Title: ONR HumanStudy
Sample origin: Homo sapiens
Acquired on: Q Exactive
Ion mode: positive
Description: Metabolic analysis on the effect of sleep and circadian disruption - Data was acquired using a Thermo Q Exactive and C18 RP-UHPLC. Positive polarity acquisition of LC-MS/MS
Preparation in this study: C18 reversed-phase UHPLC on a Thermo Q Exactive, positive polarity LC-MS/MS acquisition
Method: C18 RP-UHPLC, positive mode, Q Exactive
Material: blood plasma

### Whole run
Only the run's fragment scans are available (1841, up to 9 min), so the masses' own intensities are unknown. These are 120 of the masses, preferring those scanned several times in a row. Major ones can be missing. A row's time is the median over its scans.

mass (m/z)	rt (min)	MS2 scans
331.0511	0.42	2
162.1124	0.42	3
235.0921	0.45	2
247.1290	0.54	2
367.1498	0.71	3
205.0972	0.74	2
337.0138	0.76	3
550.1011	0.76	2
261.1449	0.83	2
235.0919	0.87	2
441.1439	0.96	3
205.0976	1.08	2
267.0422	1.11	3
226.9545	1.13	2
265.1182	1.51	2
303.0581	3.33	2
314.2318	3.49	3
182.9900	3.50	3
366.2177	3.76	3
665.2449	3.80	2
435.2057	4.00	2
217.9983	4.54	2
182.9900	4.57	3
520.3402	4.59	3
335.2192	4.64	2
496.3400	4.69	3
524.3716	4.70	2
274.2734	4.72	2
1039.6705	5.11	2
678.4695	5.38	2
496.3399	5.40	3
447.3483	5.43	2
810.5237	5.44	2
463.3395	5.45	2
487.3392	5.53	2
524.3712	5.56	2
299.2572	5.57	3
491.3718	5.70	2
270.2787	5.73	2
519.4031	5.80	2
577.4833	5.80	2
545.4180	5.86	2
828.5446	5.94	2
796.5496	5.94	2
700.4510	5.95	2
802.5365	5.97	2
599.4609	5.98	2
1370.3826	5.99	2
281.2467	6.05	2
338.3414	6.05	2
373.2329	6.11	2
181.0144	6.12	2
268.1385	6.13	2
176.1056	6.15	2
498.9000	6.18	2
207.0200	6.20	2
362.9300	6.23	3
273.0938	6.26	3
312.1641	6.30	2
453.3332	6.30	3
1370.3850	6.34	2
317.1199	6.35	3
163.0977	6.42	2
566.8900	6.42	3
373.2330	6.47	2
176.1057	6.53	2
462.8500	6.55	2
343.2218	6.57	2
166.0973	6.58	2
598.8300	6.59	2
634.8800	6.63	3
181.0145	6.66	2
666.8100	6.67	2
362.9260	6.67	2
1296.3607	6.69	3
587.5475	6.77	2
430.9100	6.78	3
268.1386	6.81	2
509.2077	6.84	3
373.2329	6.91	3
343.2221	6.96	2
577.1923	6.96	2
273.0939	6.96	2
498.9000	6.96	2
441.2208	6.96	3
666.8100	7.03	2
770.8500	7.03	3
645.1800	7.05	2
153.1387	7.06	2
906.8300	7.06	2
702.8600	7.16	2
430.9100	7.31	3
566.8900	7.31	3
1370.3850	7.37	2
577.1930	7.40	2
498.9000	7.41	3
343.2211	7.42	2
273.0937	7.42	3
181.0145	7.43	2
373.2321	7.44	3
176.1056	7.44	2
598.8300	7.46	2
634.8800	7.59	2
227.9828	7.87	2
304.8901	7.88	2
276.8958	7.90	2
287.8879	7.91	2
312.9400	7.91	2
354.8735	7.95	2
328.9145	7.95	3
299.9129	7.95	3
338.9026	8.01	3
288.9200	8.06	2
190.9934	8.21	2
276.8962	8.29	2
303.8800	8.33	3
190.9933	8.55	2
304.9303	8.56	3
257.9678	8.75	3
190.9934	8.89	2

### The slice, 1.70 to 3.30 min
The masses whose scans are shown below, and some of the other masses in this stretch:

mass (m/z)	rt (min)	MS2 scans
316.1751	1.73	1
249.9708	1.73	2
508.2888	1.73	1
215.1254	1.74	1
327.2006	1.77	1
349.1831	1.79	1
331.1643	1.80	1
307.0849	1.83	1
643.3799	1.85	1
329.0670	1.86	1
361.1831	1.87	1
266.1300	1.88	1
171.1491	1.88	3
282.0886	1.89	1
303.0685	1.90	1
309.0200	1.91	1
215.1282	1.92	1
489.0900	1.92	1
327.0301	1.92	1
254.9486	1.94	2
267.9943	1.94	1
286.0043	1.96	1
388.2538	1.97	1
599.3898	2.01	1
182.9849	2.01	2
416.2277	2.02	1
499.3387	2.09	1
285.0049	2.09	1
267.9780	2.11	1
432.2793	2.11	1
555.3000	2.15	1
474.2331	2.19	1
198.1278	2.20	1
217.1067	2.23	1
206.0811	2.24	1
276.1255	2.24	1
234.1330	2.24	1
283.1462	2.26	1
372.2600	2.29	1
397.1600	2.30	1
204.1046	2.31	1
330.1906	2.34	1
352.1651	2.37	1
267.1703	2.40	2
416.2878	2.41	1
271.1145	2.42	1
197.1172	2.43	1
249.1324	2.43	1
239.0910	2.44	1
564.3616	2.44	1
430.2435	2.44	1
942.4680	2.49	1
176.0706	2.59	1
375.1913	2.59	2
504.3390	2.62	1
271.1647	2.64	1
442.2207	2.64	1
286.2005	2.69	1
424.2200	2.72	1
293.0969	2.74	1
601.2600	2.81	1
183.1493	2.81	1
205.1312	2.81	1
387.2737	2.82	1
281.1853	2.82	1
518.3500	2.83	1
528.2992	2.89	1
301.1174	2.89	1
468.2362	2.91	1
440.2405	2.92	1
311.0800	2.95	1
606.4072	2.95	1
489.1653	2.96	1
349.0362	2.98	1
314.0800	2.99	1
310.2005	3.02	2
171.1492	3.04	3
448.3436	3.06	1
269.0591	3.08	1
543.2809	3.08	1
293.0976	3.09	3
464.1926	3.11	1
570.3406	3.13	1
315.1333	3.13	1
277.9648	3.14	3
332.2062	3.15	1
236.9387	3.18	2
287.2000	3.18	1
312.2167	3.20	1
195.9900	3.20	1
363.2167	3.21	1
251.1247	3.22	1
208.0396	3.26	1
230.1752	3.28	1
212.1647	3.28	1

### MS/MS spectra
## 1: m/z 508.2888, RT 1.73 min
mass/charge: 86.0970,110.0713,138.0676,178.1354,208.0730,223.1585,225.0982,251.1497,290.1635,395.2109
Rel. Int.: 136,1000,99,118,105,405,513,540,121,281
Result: C23H38N7O6+; most likely C23H37N7O6 as [M+H]+. No structure assigned. This scan alone may not settle the call.

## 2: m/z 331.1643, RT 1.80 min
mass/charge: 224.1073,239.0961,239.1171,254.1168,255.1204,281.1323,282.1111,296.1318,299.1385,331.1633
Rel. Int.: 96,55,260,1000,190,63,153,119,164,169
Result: Mass differences fit CH4O to 299.1385. C18H23N2O4+; most likely C18H22N2O4 as [M+H]+. No structure assigned.

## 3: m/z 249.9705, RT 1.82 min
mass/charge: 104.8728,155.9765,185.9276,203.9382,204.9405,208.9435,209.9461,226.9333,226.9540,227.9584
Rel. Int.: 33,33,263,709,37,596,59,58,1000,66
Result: Likely inorganic or metal-containing ion.

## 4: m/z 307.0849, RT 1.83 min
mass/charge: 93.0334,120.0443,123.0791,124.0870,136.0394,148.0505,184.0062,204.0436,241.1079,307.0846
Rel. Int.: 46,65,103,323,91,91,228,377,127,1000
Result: Fragments: 204.0436 C6H10N3O3S+, 184.0062 C7H6NO3S+, 124.0870 C6H10N3+. Likely Cc1cc(C)nc(NS(=O)(=O)c2ccc(NC=O)cc2)n1 (C13H14N4O3S, [M+H]+). Likely class: Benzene and substituted derivatives.
Ranked candidates for C13H14N4O3S [M+H]+:
- Cc1cc(C)nc(NS(=O)(=O)c2ccc(NC=O)cc2)n1 73%
- none of these 27%

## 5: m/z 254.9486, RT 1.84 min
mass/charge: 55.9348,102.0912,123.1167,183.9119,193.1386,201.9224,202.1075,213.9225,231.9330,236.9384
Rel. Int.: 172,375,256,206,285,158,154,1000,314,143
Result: Likely inorganic or metal-containing ion. This scan alone may not settle the call.

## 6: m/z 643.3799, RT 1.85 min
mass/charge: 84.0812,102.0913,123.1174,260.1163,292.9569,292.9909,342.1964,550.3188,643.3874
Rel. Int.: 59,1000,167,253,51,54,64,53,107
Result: By mass alone: 123.1174 C9H15+, 84.0812 C5H10N+. No formula scored well. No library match.

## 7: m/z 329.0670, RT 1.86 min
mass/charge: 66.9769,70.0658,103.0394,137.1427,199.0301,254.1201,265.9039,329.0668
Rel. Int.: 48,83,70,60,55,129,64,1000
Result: Comes out with scan 4, and the two masses fit one molecule, C13H14N4O3S, as [M+H]+ there and [M+Na]+ here. That would make the ion C13H14N4NaO3S+.

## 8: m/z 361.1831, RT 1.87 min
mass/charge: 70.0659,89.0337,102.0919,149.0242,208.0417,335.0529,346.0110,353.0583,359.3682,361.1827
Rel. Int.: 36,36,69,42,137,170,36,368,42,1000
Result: By mass alone: 70.0659 C4H8N+. No formula scored well. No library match.

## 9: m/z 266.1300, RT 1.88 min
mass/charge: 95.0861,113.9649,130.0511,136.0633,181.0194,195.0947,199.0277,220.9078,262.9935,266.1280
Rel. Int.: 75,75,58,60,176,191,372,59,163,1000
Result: Composition C16H16N3O+; not identified further. This scan alone may not settle the call.

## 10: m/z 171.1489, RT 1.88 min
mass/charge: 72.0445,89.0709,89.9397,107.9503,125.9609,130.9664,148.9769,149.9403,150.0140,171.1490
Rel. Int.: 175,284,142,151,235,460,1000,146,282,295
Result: Tentative composition C9H19N2O+. This scan alone may not settle the call. Some main peaks are unassigned, so the spectrum may be mixed.

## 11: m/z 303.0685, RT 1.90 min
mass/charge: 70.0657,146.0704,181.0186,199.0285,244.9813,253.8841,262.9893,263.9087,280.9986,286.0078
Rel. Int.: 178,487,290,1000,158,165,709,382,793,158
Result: By mass alone: 70.0657 C4H8N+. Commonly read as 70.0657 (proline immonium), though other structures fit. No formula scored well. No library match.

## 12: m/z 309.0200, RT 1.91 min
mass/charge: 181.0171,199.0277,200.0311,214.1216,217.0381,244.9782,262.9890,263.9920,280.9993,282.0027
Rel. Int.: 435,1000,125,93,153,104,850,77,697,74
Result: Likely metal adduct ion.

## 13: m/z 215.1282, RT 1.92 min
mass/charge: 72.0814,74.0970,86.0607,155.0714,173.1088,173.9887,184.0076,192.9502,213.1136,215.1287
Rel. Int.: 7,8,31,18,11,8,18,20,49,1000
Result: Assigned product ions: 173.1088 C11H13N2+, 72.0814 C4H10N+. Tentative composition C12H15N4+.

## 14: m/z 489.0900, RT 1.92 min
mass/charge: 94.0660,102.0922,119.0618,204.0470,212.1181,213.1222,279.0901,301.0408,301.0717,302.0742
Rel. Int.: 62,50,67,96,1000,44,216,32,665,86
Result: By mass alone: 102.0922 C5H12NO+, 94.0660 C6H8N+. No formula scored well. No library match.

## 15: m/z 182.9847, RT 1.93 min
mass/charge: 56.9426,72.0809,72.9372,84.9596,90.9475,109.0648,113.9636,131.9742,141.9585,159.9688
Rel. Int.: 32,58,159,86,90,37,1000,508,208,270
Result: Likely inorganic or metal-containing ion.

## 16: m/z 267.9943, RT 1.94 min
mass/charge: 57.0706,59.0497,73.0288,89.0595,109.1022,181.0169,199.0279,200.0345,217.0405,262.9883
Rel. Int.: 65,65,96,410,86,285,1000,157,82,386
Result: Likely metal adduct ion. This scan alone may not settle the call.

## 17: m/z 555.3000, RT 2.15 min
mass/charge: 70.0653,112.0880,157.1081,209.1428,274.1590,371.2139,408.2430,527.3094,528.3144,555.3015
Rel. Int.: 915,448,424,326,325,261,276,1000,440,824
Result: Fragment formulas: 527.3094 C26H39N8O4+, 70.0653 C4H8N+. C27H39N8O5+; most likely C27H38N8O5 as [M+H]+. No structure assigned.
Ranked candidates:
- NC(N)=NCCCC(N)C(=O)N1CCCC1C(=O)N1CCCC1C(=O)NCC(=O)NC(Cc1ccccc1)C(=O)O as [M+H-H2O]+ 6%
- N=C(N)NCCCC1NC(=O)C2CCCN2C(=O)C(Cc2ccccc2)NC(=O)CNC(=O)C2CCCN2C1=O as [M+H]+ (in silico) 6%
- N=C(N)NCCCC(N)C(=O)N1CCCC1C(=O)N1CCCC1C(=O)NC(Cc1c[nH]c2ccccc12)C(=O)O as [M+H]+ (in silico) 3%
- none of these 85%

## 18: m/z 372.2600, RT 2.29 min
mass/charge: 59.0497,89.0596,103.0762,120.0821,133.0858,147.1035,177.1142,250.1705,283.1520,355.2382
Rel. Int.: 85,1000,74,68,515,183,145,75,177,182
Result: Fragments: 133.0858 C6H13O3+, 103.0762 C5H11O2+, 89.0596 C4H9O2+, 59.0497 C3H7O+. C16H38NO8+; most likely C16H34O8 as [M+NH4]+. No structure assigned. Likely class: Organooxygen compounds.
Ranked candidates for C16H34O8 [M+NH4]+:
- COCCOCCOCCOCCOCCOCCOCCOC 8%
- CC(O)COC(C)COCCOCCOCCOCCOCCO (in silico) 6%
- OCCCOCCOCCOCCOCCOCCOCCCO 4%
- none of these 82%

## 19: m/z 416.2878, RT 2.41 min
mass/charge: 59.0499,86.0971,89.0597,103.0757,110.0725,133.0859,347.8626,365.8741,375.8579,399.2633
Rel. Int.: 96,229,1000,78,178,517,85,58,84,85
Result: Fragments: 133.0859 C6H13O3+, 103.0757 C5H11O2+, 89.0597 C4H9O2+, 59.0499 C3H7O+. Composition C18H42NO9+; not identified further. Likely class: Organooxygen compounds.

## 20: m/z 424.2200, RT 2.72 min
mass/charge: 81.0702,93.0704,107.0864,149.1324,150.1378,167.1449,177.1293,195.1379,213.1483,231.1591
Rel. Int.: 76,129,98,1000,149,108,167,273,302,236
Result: Assigned ions: 213.1483 C12H21O3+, 149.1324 C11H17+. C18H34NO10+; most likely C18H30O10 as [M+NH4]+. No structure assigned.

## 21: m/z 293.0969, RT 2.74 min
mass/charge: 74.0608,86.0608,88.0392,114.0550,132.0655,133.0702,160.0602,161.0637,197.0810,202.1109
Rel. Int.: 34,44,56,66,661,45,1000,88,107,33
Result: Putatively EDTA (C10H16N2O8, [M+H]+): O=C(O)CN(CCN(CC(=O)O)CC(=O)O)CC(=O)O Isomers are not excluded.

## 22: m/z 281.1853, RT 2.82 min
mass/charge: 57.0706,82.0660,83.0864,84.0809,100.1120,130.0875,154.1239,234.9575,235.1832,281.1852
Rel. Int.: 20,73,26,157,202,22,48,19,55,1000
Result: Peaks explained: 100.1120 C6H14N+, 84.0809 C5H10N+, 82.0660 C5H8N+. Tentative composition C15H25N2O3+.
Ranked candidates for C15H24N2O3 [M+H]+:
- 2-amino-3-[4-[2-(diethylamino)ethoxy]phenyl]propanoic acid, CCN(CC)CCOc1ccc(CC(N)C(=O)O)cc1 20%
- NCCCCCCNC(Cc1ccc(O)cc1)C(=O)O (in silico) 5%
- none of these 75%

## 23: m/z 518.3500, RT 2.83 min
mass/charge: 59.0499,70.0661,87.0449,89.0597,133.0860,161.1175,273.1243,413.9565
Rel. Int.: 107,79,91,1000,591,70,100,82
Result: Assigned ions: 133.0860 C6H13O3+, 89.0597 C4H9O2+, 87.0449 C4H7O2+, 59.0499 C3H7O+. C23H52NO11+; most likely C23H48O11 as [M+NH4]+. No structure assigned. Likely class: Organooxygen compounds.

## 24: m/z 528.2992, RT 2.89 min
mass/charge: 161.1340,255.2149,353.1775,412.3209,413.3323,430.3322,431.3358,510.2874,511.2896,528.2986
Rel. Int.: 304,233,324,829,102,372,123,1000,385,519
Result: Assigned ions: 510.2874 C27H44NO6S+, 430.3322 C27H44NO3+, 412.3209 C24H46NO2S+, 353.1775 C19H29O4S+, 255.2149 C16H31S+. C27H46NO7S+; most likely C27H45NO7S as [M+H]+. No structure assigned. Likely class: Steroids and steroid derivatives.

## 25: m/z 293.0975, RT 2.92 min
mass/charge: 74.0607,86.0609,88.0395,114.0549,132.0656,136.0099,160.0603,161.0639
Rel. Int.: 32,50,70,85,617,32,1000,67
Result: Fragment formulas: 160.0603 C6H10NO4+, 132.0656 C5H10NO3+. Neutral formula C10H16N2O8 ([M+H]+); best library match EDTA, SMILES O=C(O)CN(CCN(CC(=O)O)CC(=O)O)CC(=O)O.

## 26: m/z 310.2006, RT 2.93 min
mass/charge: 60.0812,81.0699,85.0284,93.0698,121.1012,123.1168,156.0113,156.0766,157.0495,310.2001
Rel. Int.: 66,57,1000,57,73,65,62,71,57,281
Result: Fragment formulas: 123.1168 C9H15+, 121.1012 C9H13+, 85.0284 C4H5O2+, 60.0812 C3H10N+. Fragments are those of a acylcarnitine. Mass fits CAR 10:3, C17H27NO4, as [M+H]+.

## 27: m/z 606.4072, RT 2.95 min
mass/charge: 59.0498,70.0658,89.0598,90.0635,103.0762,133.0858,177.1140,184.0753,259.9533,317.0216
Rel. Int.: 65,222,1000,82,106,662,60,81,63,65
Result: Tentative composition C27H60NO13+.

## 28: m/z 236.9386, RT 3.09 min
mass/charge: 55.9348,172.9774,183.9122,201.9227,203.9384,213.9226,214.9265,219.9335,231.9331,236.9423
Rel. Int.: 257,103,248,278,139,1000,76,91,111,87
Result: Likely inorganic or metal-containing ion.

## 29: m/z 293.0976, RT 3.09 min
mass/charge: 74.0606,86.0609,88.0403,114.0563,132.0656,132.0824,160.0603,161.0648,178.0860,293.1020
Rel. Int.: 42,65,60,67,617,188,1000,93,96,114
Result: Fragments: 160.0603 C6H10NO4+, 132.0656 C5H10NO3+. Neutral formula C10H16N2O8 ([M+H]+); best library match EDTA, SMILES O=C(O)CN(CCN(CC(=O)O)CC(=O)O)CC(=O)O. (Organic acids and derivatives / Carboxylic acids and derivatives)

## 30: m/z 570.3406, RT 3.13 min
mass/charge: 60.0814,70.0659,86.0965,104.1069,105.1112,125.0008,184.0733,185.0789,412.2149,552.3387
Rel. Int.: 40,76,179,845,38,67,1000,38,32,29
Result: Assigned product ions: 184.0733 C5H15NO4P+, 104.1069 C5H14NO+, 86.0965 C5H12N+. Tentatively the lipid LPC 18:1;O3 (C26H52NO10P, [M+H]+).

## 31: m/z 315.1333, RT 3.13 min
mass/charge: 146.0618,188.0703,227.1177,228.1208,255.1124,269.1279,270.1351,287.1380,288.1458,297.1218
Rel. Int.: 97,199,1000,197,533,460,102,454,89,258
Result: Mass differences fit H2O to 297.1218, CO to 287.1380, CH2O2 to 269.1279, C2H4O2 to 255.1124. Peaks explained: 269.1279 C16H17N2O2+, 255.1124 C15H15N2O2+, 227.1177 C14H15N2O+. C17H19N2O4+; most likely C17H18N2O4 as [M+H]+. No structure assigned. Likely class: Tetrapyrroles and derivatives.
Ranked candidates for C17H18N2O4 [M+H]+:
- C=CC1=C(C)C(=O)NC1=Cc1[nH]c(C=O)c(CCC(=O)O)c1C 27%
- C=CC1=C(C)C(=Cc2[nH]c(C=O)c(CCC(=O)O)c2C)NC1=O 6%
- none of these 67%

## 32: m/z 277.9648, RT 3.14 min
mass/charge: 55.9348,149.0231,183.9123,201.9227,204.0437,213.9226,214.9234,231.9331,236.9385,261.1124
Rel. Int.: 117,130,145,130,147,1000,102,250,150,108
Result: Likely inorganic or metal-containing ion.

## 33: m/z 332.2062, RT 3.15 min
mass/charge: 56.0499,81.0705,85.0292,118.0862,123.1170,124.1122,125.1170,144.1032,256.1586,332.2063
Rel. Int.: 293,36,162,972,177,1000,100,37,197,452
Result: C16H30NO6+; most likely C16H29NO6 as [M+H]+. No structure assigned.

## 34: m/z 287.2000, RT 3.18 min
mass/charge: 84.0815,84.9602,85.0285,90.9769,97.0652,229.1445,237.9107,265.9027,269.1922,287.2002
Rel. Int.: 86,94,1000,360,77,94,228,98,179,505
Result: Assigned ions: 269.1922 C19H25O+, 97.0652 C6H9O+, 85.0285 C4H5O2+. Tentative composition C19H27O2+.
Ranked candidates:
- CCCCC1=C(O)CC(c2ccc(C(C)C)cc2)CC1=O as [M+H]+ 8%
- 6beta-hydroxytestosterone, CC12CCC(=O)C=C1C(O)CC1C2CCC2(C)C(O)CCC12 as [M+H-H2O]+ 5%
- CC12CCC3C(CC=C4CCCC(=O)C43C)C1CCC2=O as [M+H]+ 3%
- none of these 84%

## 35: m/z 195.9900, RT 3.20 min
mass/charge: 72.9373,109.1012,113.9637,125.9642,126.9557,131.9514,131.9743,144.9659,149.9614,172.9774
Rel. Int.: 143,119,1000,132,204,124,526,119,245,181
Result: Likely inorganic or metal-containing ion.

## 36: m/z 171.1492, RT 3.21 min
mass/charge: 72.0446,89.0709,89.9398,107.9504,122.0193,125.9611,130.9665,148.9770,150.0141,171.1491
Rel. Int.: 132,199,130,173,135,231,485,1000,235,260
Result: Peaks explained: 89.0709 C3H9N2O+, 72.0446 C3H6NO+. Tentative composition C9H19N2O+. Some main peaks are unassigned, so the spectrum may be mixed.

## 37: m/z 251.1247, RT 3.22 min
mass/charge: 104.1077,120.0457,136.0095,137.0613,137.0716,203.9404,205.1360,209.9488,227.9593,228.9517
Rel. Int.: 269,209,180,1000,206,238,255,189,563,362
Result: By mass alone: 104.1077 C5H14NO+. Commonly read as 104.1077 (choline), though other structures fit. No formula scored well. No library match.

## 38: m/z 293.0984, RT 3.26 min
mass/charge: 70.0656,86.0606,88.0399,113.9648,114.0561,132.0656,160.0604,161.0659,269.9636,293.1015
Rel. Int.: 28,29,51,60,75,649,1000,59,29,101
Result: Fragments: 160.0604 C6H10NO4+, 132.0656 C5H10NO3+. C10H16N2O8, seen as [M+H]+. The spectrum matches EDTA, O=C(O)CN(CCN(CC(=O)O)CC(=O)O)CC(=O)O (MSI level 2).

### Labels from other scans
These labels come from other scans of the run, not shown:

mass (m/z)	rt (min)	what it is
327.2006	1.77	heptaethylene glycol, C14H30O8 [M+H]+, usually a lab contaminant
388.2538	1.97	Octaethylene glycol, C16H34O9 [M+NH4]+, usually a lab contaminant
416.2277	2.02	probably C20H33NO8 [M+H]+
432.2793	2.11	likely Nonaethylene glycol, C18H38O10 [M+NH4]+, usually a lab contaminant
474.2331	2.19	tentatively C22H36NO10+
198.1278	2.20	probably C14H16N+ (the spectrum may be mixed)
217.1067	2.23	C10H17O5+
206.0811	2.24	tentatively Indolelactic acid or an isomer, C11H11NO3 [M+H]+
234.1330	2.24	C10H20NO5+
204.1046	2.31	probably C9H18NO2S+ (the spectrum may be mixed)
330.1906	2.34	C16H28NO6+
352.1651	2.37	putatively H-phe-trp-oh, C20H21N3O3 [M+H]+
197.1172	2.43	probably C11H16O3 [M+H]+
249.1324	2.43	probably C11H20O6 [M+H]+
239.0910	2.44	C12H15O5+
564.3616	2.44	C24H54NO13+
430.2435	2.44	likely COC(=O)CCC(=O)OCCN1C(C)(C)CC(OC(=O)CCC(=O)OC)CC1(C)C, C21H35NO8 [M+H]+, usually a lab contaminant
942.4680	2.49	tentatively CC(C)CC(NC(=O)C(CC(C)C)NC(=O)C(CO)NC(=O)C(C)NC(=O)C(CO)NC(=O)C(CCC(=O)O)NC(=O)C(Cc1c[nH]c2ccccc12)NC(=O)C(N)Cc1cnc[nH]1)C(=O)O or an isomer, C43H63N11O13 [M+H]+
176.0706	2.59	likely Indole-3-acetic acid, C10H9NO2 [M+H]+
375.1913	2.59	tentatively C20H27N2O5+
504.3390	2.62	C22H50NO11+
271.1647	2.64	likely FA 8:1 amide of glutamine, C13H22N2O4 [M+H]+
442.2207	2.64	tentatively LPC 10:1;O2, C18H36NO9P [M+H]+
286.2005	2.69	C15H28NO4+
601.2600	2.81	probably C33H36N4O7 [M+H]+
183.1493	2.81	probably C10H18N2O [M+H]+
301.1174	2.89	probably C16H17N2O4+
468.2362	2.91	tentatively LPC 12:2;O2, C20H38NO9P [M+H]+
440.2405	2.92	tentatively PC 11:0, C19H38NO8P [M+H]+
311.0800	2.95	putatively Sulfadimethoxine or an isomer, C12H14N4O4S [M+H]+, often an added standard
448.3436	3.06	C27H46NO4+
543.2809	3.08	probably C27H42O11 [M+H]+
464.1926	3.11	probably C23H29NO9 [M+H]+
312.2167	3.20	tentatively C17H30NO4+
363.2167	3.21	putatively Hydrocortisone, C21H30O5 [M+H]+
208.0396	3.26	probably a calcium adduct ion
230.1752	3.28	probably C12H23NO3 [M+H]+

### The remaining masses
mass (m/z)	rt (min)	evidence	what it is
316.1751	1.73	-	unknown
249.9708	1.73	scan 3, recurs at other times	probably an inorganic or metal-containing ion (perhaps background, or a peak's tail)
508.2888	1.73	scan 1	probably C23H37N7O6 [M+H]+
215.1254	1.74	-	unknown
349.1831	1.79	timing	probably [M+Na]+ of the molecule that gives 327.2006 (heptaethylene glycol), usually a lab contaminant
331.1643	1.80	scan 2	probably C18H22N2O4 [M+H]+
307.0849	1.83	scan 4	likely Cc1cc(C)nc(NS(=O)(=O)c2ccc(NC=O)cc2)n1, C13H14N4O3S [M+H]+
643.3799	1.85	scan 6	unknown
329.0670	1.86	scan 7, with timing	probably [M+Na]+ of the molecule that gives 307.0849 (likely Cc1cc(C)nc(NS(=O)(=O)c2ccc(NC=O)cc2)n1)
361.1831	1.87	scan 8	unknown
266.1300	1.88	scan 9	probably C16H16N3O+
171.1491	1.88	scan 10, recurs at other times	tentatively C9H19N2O+ (the spectrum may be mixed) (perhaps background, or a peak's tail)
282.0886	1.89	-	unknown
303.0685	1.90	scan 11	unknown
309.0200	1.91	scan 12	probably a metal adduct ion
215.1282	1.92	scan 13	tentatively C12H15N4+
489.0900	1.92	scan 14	unknown
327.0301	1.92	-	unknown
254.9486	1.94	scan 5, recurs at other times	probably an inorganic or metal-containing ion (perhaps background, or a peak's tail)
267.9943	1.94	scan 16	probably a metal adduct ion
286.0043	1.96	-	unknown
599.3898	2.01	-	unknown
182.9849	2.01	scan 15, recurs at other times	probably an inorganic or metal-containing ion (perhaps background, or a peak's tail)
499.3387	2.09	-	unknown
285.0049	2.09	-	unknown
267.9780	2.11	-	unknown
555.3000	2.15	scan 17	probably C27H38N8O5 [M+H]+
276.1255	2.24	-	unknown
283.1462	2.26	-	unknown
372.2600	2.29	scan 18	probably C16H34O8 [M+NH4]+
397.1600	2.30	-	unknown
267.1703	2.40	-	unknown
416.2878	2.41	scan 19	C18H42NO9+
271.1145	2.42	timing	probably [M+Na]+ of the molecule that gives 249.1324 (C11H20O6)
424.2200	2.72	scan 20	probably C18H30O10 [M+NH4]+
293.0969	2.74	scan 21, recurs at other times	putatively EDTA, C10H16N2O8 [M+H]+, usually a lab contaminant (perhaps background, or a peak's tail)
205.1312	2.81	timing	probably [M+Na]+ of the molecule that gives 183.1493 (C10H18N2O)
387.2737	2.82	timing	probably [2M+Na]+ of the molecule that gives 183.1493 (C10H18N2O)
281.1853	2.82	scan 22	tentatively C15H25N2O3+
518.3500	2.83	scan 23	probably C23H48O11 [M+NH4]+
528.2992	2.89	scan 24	probably C27H45NO7S [M+H]+
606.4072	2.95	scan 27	tentatively C27H60NO13+
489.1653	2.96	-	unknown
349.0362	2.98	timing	probably [M+K]+ of the molecule that gives 311.0800 (putatively Sulfadimethoxine or an isomer), often an added standard
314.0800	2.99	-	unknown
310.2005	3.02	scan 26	CAR 10:3, C17H27NO4 [M+H]+
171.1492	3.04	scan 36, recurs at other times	tentatively C9H19N2O+ (the spectrum may be mixed) (perhaps background, or a peak's tail)
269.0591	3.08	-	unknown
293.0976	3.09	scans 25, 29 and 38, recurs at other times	putatively EDTA, C10H16N2O8 [M+H]+, usually a lab contaminant (perhaps background, or a peak's tail)
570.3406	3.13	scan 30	tentatively LPC 18:1;O3, C26H52NO10P [M+H]+
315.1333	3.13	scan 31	probably C17H18N2O4 [M+H]+
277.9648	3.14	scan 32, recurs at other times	probably an inorganic or metal-containing ion (perhaps background, or a peak's tail)
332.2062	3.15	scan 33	probably C16H29NO6 [M+H]+
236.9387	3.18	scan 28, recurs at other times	probably an inorganic or metal-containing ion (perhaps background, or a peak's tail)
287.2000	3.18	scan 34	tentatively C19H27O2+
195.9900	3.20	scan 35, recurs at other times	probably an inorganic or metal-containing ion (perhaps background, or a peak's tail)
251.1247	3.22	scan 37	unknown
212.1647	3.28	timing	probably [M+H-H2O]+ of the molecule that gives 230.1752 (C12H23NO3)

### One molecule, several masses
- At 1.77 min, 2 masses probably come from one molecule, heptaethylene glycol (C14H30O8), usually a lab contaminant: 327.2006 [M+H]+ and 349.1831 [M+Na]+.
- At 1.83 min, 2 masses probably come from one molecule, likely Cc1cc(C)nc(NS(=O)(=O)c2ccc(NC=O)cc2)n1 (C13H14N4O3S): 307.0849 [M+H]+ and 329.0670 [M+Na]+.
- At 2.43 min, 2 masses probably come from one molecule, C11H20O6: 249.1324 [M+H]+ and 271.1145 [M+Na]+.
- At 2.81 min, 3 masses probably come from one molecule, C10H18N2O: 183.1493 [M+H]+, 205.1312 [M+Na]+ and 387.2737 [2M+Na]+.
- At 2.95 min, 2 masses probably come from one molecule, putatively Sulfadimethoxine or an isomer (C12H14N4O4S), often an added standard: 311.0800 [M+H]+ and 349.0362 [M+K]+.
- At 3.28 min, 2 masses probably come from one molecule, C12H23NO3: 230.1752 [M+H]+ and 212.1647 [M+H-H2O]+.